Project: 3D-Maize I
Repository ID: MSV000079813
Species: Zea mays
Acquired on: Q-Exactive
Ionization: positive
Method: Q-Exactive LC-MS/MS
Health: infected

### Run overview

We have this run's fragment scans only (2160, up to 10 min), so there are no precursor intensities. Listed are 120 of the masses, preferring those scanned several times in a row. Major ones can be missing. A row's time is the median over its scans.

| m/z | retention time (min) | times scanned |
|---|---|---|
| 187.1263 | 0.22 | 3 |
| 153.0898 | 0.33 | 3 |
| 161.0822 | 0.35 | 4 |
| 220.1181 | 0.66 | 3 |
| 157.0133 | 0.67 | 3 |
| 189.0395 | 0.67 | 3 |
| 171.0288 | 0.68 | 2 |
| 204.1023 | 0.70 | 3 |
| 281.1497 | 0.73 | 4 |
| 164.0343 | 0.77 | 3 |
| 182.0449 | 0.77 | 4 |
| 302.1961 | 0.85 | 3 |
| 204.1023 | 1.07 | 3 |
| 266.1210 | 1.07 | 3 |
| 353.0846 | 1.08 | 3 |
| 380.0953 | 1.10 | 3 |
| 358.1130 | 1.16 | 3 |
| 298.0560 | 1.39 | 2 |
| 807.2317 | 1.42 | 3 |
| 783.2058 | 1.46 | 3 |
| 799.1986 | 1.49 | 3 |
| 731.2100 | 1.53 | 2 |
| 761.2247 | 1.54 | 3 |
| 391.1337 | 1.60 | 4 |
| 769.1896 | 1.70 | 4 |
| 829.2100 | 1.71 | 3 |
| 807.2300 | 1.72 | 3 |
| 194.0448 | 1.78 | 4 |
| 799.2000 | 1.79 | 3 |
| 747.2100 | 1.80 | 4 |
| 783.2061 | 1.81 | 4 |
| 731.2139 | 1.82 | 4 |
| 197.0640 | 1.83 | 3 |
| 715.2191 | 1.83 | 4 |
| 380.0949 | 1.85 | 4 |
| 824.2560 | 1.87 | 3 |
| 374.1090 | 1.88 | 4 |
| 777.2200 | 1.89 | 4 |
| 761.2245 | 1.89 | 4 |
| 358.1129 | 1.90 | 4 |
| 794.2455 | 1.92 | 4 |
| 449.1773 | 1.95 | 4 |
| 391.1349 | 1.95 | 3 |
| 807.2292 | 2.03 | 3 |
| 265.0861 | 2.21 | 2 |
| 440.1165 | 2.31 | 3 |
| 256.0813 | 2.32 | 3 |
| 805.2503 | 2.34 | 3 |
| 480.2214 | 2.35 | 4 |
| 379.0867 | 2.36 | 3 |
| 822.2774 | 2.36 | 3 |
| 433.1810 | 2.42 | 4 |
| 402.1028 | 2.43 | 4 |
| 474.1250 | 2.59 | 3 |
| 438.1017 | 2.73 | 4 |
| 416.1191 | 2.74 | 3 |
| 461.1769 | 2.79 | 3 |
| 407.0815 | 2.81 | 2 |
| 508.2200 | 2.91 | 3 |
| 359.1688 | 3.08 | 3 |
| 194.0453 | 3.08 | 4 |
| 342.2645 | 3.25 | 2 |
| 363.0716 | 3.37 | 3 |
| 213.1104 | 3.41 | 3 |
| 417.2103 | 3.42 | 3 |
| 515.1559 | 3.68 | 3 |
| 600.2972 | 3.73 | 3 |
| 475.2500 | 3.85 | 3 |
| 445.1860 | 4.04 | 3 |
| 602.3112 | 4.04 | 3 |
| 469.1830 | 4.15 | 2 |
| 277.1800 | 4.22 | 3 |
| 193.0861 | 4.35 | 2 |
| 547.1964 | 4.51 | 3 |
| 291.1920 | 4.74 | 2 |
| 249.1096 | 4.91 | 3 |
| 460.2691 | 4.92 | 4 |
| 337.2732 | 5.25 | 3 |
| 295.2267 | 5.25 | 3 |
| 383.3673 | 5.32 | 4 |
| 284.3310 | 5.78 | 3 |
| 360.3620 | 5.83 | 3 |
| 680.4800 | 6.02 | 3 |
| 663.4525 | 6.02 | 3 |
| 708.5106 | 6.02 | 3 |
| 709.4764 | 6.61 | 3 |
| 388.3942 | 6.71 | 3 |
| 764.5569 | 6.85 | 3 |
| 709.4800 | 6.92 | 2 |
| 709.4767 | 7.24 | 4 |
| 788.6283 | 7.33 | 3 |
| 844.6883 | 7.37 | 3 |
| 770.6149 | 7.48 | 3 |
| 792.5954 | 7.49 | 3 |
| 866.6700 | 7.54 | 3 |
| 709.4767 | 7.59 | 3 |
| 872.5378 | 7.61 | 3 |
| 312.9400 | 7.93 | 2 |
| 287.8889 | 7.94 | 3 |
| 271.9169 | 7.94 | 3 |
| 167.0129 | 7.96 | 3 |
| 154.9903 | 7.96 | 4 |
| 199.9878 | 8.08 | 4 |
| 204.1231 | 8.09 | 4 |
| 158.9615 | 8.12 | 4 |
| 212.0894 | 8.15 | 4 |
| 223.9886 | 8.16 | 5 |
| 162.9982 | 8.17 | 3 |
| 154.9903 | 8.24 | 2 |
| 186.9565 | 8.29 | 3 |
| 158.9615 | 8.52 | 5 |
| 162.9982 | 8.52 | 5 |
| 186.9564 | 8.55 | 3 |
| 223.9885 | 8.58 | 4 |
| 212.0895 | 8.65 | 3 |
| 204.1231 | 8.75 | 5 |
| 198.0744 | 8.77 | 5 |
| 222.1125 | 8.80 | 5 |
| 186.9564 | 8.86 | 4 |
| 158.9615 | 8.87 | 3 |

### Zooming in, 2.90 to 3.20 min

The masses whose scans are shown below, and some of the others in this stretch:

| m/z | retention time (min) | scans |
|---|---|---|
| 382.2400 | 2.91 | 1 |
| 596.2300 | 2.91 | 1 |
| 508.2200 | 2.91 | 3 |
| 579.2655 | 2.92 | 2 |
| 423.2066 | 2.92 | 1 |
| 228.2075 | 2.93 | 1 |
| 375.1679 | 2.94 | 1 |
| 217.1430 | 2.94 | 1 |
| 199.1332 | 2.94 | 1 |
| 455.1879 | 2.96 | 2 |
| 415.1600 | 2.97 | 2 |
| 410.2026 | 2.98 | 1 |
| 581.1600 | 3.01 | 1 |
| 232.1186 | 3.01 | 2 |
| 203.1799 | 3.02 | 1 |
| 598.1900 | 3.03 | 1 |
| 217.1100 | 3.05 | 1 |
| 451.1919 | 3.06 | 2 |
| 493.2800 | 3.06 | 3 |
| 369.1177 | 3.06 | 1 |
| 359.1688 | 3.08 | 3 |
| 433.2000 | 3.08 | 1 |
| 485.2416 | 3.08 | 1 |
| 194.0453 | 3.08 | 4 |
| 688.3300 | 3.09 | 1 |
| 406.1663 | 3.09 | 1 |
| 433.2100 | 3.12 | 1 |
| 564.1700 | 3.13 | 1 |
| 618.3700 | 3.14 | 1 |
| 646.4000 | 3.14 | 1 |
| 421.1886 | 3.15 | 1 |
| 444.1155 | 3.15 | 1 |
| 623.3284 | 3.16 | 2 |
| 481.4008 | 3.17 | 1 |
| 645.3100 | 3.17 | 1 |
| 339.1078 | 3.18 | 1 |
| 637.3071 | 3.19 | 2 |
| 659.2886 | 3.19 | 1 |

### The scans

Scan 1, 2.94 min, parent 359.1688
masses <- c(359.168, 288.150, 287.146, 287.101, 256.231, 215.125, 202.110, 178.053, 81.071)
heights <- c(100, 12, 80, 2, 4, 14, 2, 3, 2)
C15H28NaO8+; most likely C15H28O8 as [M+Na]+. No structure assigned. This ion alone may not settle the call. Confidence 0.88.
Annotated peaks:
215.125 = C9H20NaO4+ loss of C6H8O4
287.146 = C12H24NaO6+ loss of C3H4O2
359.168 = C15H28NaO8+ precursor

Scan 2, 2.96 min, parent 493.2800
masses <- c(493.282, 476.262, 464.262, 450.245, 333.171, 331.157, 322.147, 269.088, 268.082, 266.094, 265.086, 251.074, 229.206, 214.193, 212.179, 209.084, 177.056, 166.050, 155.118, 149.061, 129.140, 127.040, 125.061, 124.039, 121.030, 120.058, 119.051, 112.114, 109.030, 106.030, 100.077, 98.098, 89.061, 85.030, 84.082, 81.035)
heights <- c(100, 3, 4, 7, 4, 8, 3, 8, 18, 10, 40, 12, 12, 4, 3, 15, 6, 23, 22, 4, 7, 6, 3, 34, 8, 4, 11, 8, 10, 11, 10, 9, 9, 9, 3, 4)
[M+H]+ of C28H36N4O4; a weak lead is O=C1C2c3cc(ccc3OC2c2ccc(O)cc2)C2CC(O)=NCCCN1CCCCNCCCN2 or something close to it. This scan alone may not settle the call. Confidence 0.50.
Structure candidates for C28H36N4O4 [M+H]+, most likely first:
O=C1C2c3cc(ccc3OC2c2ccc(O)cc2)C2CC(O)=NCCCN1CCCCNCCCN2: 0.28
O=C1CC2NCCCNCCCCN(CCCN1)C(=O)C=Cc1ccc(O)c(c1)Oc1ccc2cc1: 0.10
O=C1CC2NCCCNCCCCN(CCCN1)C(=O)C1c3c(cccc32)OC1c1ccc(O)cc1: 0.09
O=C1CC2NCCCCNCCCN(CCCN1)C(=O)C1c3cc2ccc3OC1c1ccc(O)cc1: 0.05
none of these: 0.48
Annotated peaks:
81.035 = C5H5O+
84.082 = C5H10N+
85.030 = C4H5O2+
106.030 = C6H4NO+
120.058 = C8H8O+•
121.030 = C7H5O2+
124.039 = C6H6NO2+
125.061 = C7H9O2+
127.040 = C6H7O3+
149.061 = C9H9O2+
155.118 = C8H15N2O+
166.050 = C8H8NO3+
177.056 = C10H9O3+
214.193 = C11H24N3O+
265.086 = C17H13O3+
266.094 = C15H12N3O2+
322.147 = C20H20NO3+ loss of C8H17N3O
331.157 = C20H19N4O+ loss of C8H18O3
333.171 = C20H21N4O+ loss of C8H16O3
493.282 = C28H37N4O4+ precursor

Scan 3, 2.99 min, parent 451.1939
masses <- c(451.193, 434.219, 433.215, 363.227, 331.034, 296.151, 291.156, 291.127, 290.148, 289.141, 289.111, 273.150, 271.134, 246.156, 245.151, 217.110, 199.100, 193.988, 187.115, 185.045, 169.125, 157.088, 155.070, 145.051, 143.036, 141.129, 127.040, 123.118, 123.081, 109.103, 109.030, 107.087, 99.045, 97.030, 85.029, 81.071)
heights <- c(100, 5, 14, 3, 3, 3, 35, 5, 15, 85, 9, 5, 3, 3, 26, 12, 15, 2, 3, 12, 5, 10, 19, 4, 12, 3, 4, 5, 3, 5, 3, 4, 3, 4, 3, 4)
Losses from the precursor: C6H10O5 to 289.141. Low-mass fragments fit 123.118 C9H15+, 109.103 C8H13+. Formula: undetermined. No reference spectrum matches.

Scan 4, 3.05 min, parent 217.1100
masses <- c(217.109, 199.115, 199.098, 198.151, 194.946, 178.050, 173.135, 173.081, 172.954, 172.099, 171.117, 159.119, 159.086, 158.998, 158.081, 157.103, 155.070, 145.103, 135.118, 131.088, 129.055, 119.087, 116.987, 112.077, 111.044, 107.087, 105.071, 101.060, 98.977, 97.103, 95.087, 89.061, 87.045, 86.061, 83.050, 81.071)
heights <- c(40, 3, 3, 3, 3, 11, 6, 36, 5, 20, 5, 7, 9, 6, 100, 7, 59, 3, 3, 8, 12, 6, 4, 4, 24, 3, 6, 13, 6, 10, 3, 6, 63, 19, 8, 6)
Low-mass fragments fit 89.061 C4H9O2+, 86.061 C4H8NO+, 83.050 C5H7O+, 81.071 C6H9+. Formula: undetermined. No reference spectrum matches.

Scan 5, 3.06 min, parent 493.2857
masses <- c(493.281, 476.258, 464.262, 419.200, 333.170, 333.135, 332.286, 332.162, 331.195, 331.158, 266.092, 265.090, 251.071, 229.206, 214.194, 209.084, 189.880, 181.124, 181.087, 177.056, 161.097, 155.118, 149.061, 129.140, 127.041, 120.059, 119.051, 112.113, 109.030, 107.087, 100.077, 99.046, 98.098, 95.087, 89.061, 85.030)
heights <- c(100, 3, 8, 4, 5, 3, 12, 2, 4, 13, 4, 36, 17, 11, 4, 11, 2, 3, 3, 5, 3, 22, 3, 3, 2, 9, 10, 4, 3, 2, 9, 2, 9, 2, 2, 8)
Low-mass fragments fit 129.140 C7H17N2+, 112.113 C7H14N+, 107.087 C8H11+, 100.077 C5H10NO+, 98.098 C6H12N+, 95.087 C7H11+. Tentative formulas, best first: C25H41N4O4S+ 0.10. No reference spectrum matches.

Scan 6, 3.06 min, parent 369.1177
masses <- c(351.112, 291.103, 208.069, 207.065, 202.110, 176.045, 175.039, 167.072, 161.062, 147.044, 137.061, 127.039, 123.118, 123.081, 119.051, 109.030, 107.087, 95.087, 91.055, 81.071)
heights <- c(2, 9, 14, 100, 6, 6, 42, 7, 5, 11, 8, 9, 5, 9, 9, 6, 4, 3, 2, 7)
Losses from the precursor: C6H10O5 to 207.065. Formula: undetermined. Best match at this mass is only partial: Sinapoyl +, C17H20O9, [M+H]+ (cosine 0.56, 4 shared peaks).

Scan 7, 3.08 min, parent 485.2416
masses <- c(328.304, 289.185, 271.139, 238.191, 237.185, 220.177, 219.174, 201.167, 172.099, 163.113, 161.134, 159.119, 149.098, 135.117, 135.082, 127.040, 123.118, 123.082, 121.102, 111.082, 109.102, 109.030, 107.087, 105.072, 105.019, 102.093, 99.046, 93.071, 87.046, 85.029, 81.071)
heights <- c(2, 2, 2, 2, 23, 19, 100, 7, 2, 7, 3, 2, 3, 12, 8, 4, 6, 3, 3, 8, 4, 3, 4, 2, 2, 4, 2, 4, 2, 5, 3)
Composition C24H37O10+; not identified further. Confidence 0.98. Likely class: Prenol lipids.
Annotated peaks:
85.029 = C4H5O2+
109.102 = C8H13+
111.082 = C7H11O+
123.118 = C9H15+
135.117 = C10H15+
163.113 = C11H15O+
219.174 = C15H23O+
237.185 = C15H25O2+

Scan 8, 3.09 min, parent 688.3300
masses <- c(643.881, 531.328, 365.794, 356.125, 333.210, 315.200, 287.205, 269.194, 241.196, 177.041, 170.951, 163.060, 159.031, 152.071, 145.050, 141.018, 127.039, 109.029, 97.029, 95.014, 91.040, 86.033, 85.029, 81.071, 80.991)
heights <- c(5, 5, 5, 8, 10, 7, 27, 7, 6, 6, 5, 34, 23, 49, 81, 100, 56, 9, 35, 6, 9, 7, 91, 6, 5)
Low-mass fragments fit 109.029 C6H5O2+, 95.014 C5H3O2+, 91.040 C3H7O3+, 85.029 C4H5O2+, 81.071 C6H9+. Formula: undetermined. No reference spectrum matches.

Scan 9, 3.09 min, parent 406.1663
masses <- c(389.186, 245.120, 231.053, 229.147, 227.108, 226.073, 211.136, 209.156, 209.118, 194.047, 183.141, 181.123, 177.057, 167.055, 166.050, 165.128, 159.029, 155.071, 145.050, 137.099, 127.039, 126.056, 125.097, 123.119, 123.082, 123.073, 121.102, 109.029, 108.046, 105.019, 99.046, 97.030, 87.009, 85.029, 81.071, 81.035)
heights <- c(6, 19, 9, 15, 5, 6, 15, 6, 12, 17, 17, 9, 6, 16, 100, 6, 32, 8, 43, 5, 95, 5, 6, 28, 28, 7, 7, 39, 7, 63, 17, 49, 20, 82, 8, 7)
Low-mass fragments fit 165.128 C11H17O+, 155.071 C8H11O3+, 125.097 C8H13O+, 121.102 C9H13+, 108.046 C6H6NO+, 105.019 C3H5O4+, 85.029 C4H5O2+, 81.071 C6H9+, 81.035 C5H5O+. Formula: undetermined. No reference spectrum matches.

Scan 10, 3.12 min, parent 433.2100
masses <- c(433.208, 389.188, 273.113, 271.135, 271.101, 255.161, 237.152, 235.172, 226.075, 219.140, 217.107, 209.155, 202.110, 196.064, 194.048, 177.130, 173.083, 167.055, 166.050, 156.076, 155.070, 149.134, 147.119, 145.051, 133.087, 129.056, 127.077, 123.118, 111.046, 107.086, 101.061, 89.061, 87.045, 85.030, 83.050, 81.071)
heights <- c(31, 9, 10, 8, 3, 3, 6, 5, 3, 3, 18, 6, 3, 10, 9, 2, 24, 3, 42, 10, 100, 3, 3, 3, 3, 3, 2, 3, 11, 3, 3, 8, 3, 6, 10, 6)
C20H33O10+; most likely C20H32O10 as [M+H]+. No structure assigned. This scan alone may not settle the call. Confidence 0.70.
Structure candidates for C20H32O10 [M+H]+, most likely first:
1,4,7,14,17,20-hexaoxacyclohexacosane-8,13,21,26-tetrone, O=C1CCCCC(=O)OCCOCCOC(=O)CCCCC(=O)OCCOCCO1: 0.21
none of these: 0.79
Annotated peaks:
81.071 = C6H9+
83.050 = C5H7O+
85.030 = C4H5O2+
155.070 = C8H11O3+
209.155 = C13H21O2+
217.107 = C10H17O5+
271.135 = C17H19O3+
433.208 = C20H33O10+ precursor

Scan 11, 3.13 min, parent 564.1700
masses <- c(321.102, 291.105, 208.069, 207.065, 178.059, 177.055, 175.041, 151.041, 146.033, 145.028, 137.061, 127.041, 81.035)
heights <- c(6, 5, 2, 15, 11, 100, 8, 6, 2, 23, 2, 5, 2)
Best ion formula, uncertain: C26H30NO13+. This ion alone may not settle the call. Confidence 0.71.
Annotated peaks:
145.028 = C9H5O2+
151.041 = C8H7O3+
177.055 = C10H9O3+
207.065 = C11H11O4+
321.102 = C9H21O12+

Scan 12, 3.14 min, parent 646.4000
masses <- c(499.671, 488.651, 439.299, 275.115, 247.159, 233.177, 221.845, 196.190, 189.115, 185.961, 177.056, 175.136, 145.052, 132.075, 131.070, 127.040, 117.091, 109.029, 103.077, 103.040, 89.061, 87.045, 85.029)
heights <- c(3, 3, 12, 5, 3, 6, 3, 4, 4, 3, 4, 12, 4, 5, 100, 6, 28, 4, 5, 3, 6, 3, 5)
Low-mass fragments fit 127.040 C6H7O3+, 89.061 C4H9O2+, 85.029 C4H5O2+. Formula: undetermined. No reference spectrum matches.

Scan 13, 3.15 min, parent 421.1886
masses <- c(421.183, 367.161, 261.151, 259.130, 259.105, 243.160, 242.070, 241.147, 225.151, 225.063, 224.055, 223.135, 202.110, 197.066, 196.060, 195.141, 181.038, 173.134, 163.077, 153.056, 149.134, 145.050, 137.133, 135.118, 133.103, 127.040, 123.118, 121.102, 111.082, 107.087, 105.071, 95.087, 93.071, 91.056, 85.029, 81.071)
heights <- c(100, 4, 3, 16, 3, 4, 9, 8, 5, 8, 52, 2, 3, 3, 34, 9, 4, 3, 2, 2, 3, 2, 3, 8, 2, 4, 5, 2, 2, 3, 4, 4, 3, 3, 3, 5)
Low-mass fragments fit 137.133 C10H17+, 127.040 C6H7O3+, 123.118 C9H15+, 105.071 C8H9+, 95.087 C7H11+, 93.071 C7H9+, 85.029 C4H5O2+, 81.071 C6H9+. Tentative formulas, best first: C21H30N2O5P+ 0.21. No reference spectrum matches.

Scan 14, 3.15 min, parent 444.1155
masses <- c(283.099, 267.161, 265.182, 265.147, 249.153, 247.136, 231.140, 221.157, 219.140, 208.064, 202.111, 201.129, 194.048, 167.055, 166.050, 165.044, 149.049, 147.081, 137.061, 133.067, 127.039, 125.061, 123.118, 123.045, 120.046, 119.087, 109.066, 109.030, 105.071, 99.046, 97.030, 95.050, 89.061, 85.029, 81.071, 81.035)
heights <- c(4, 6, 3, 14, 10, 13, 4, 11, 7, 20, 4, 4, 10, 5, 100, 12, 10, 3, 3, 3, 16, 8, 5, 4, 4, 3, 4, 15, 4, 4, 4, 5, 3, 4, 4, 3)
Best ion formula, uncertain: C18H22NO12+. Confidence 0.51.
Annotated peaks:
85.029 = C4H5O2+
95.050 = C6H7O+
109.030 = C6H5O2+
120.046 = C7H6NO+
123.118 = C9H15+
125.061 = C7H9O2+
127.039 = C6H7O3+
166.050 = C8H8NO3+
201.129 = C14H17O+
219.140 = C14H19O2+
231.140 = C15H19O2+

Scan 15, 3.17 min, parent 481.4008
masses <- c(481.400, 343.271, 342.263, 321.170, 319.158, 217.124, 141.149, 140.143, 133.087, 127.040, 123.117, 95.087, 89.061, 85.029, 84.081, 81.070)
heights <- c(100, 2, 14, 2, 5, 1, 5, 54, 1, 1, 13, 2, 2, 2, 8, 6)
[M+H]+ of C28H52N2O4, probably Bis(2,2,6,6-tetramethyl-4-piperidyl)sebacate, CC1(C)CC(OC(=O)CCCCCCCCC(=O)OC2CC(C)(C)NC(C)(C)C2)CC(C)(C)N1. Confidence 0.79. Likely class: Fatty Acyls.
Structure candidates for C28H52N2O4 [M+H]+, most likely first:
Bis(2,2,6,6-tetramethyl-4-piperidyl)sebacate, CC1(C)CC(OC(=O)CCCCCCCCC(=O)OC2CC(C)(C)NC(C)(C)C2)CC(C)(C)N1: 0.79
none of these: 0.21
Annotated peaks:
81.070 = C6H9+
84.081 = C5H10N+ tetrahydropyridinium (piperidine type)
123.117 = C9H15+
140.143 = C9H18N+
342.263 = C19H36NO4+ loss of C9H17N
481.400 = C28H53N2O4+ precursor

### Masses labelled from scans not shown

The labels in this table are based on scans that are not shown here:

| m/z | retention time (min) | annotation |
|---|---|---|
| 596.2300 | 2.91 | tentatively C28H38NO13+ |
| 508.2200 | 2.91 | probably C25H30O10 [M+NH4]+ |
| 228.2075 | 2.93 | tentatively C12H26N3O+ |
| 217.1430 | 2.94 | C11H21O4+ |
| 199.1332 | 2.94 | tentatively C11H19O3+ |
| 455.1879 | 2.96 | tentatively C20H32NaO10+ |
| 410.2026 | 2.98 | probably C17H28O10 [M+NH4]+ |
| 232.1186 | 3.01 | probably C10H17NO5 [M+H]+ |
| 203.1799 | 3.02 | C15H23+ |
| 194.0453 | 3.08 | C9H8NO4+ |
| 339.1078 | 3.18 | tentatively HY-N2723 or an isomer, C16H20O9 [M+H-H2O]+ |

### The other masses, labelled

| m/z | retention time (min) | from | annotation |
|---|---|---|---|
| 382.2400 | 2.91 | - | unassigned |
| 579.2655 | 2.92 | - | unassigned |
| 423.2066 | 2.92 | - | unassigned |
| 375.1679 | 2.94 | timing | probably [M+H-H2O]+ of the molecule that gives 410.2026 (C17H28O10) |
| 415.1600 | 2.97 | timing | probably [M+Na]+ of the molecule that gives 410.2026 (C17H28O10) |
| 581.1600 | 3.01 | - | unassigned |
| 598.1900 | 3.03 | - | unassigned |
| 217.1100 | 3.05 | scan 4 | unassigned |
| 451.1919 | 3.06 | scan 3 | unassigned |
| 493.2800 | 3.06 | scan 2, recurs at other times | tentatively O=C1C2c3cc(ccc3OC2c2ccc(O)cc2)C2CC(O)=NCCCN1CCCCNCCCN2 or an isomer, C28H36N4O4 [M+H]+ (perhaps background, or a peak's tail) |
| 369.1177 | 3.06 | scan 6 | unassigned |
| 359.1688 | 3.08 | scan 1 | probably C15H28O8 [M+Na]+ |
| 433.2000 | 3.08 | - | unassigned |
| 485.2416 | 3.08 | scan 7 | C24H37O10+ |
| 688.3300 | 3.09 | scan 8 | unassigned |
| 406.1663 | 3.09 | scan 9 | unassigned |
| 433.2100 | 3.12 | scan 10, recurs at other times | probably C20H32O10 [M+H]+ (perhaps background, or a peak's tail) |
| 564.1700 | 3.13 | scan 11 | tentatively C26H30NO13+ |
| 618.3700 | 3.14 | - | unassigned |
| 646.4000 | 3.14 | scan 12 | unassigned |
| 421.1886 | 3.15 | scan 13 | unassigned |
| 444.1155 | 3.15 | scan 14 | tentatively C18H22NO12+ |
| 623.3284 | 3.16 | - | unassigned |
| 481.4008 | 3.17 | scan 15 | likely Bis(2,2,6,6-tetramethyl-4-piperidyl)sebacate, C28H52N2O4 [M+H]+, usually a lab contaminant |
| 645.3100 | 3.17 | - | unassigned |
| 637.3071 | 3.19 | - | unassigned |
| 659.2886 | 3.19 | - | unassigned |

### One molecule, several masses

- At 2.98 min, 3 masses probably come from one molecule, C17H28O10: 410.2026 [M+NH4]+, 415.1600 [M+Na]+ and 375.1679 [M+H-H2O]+.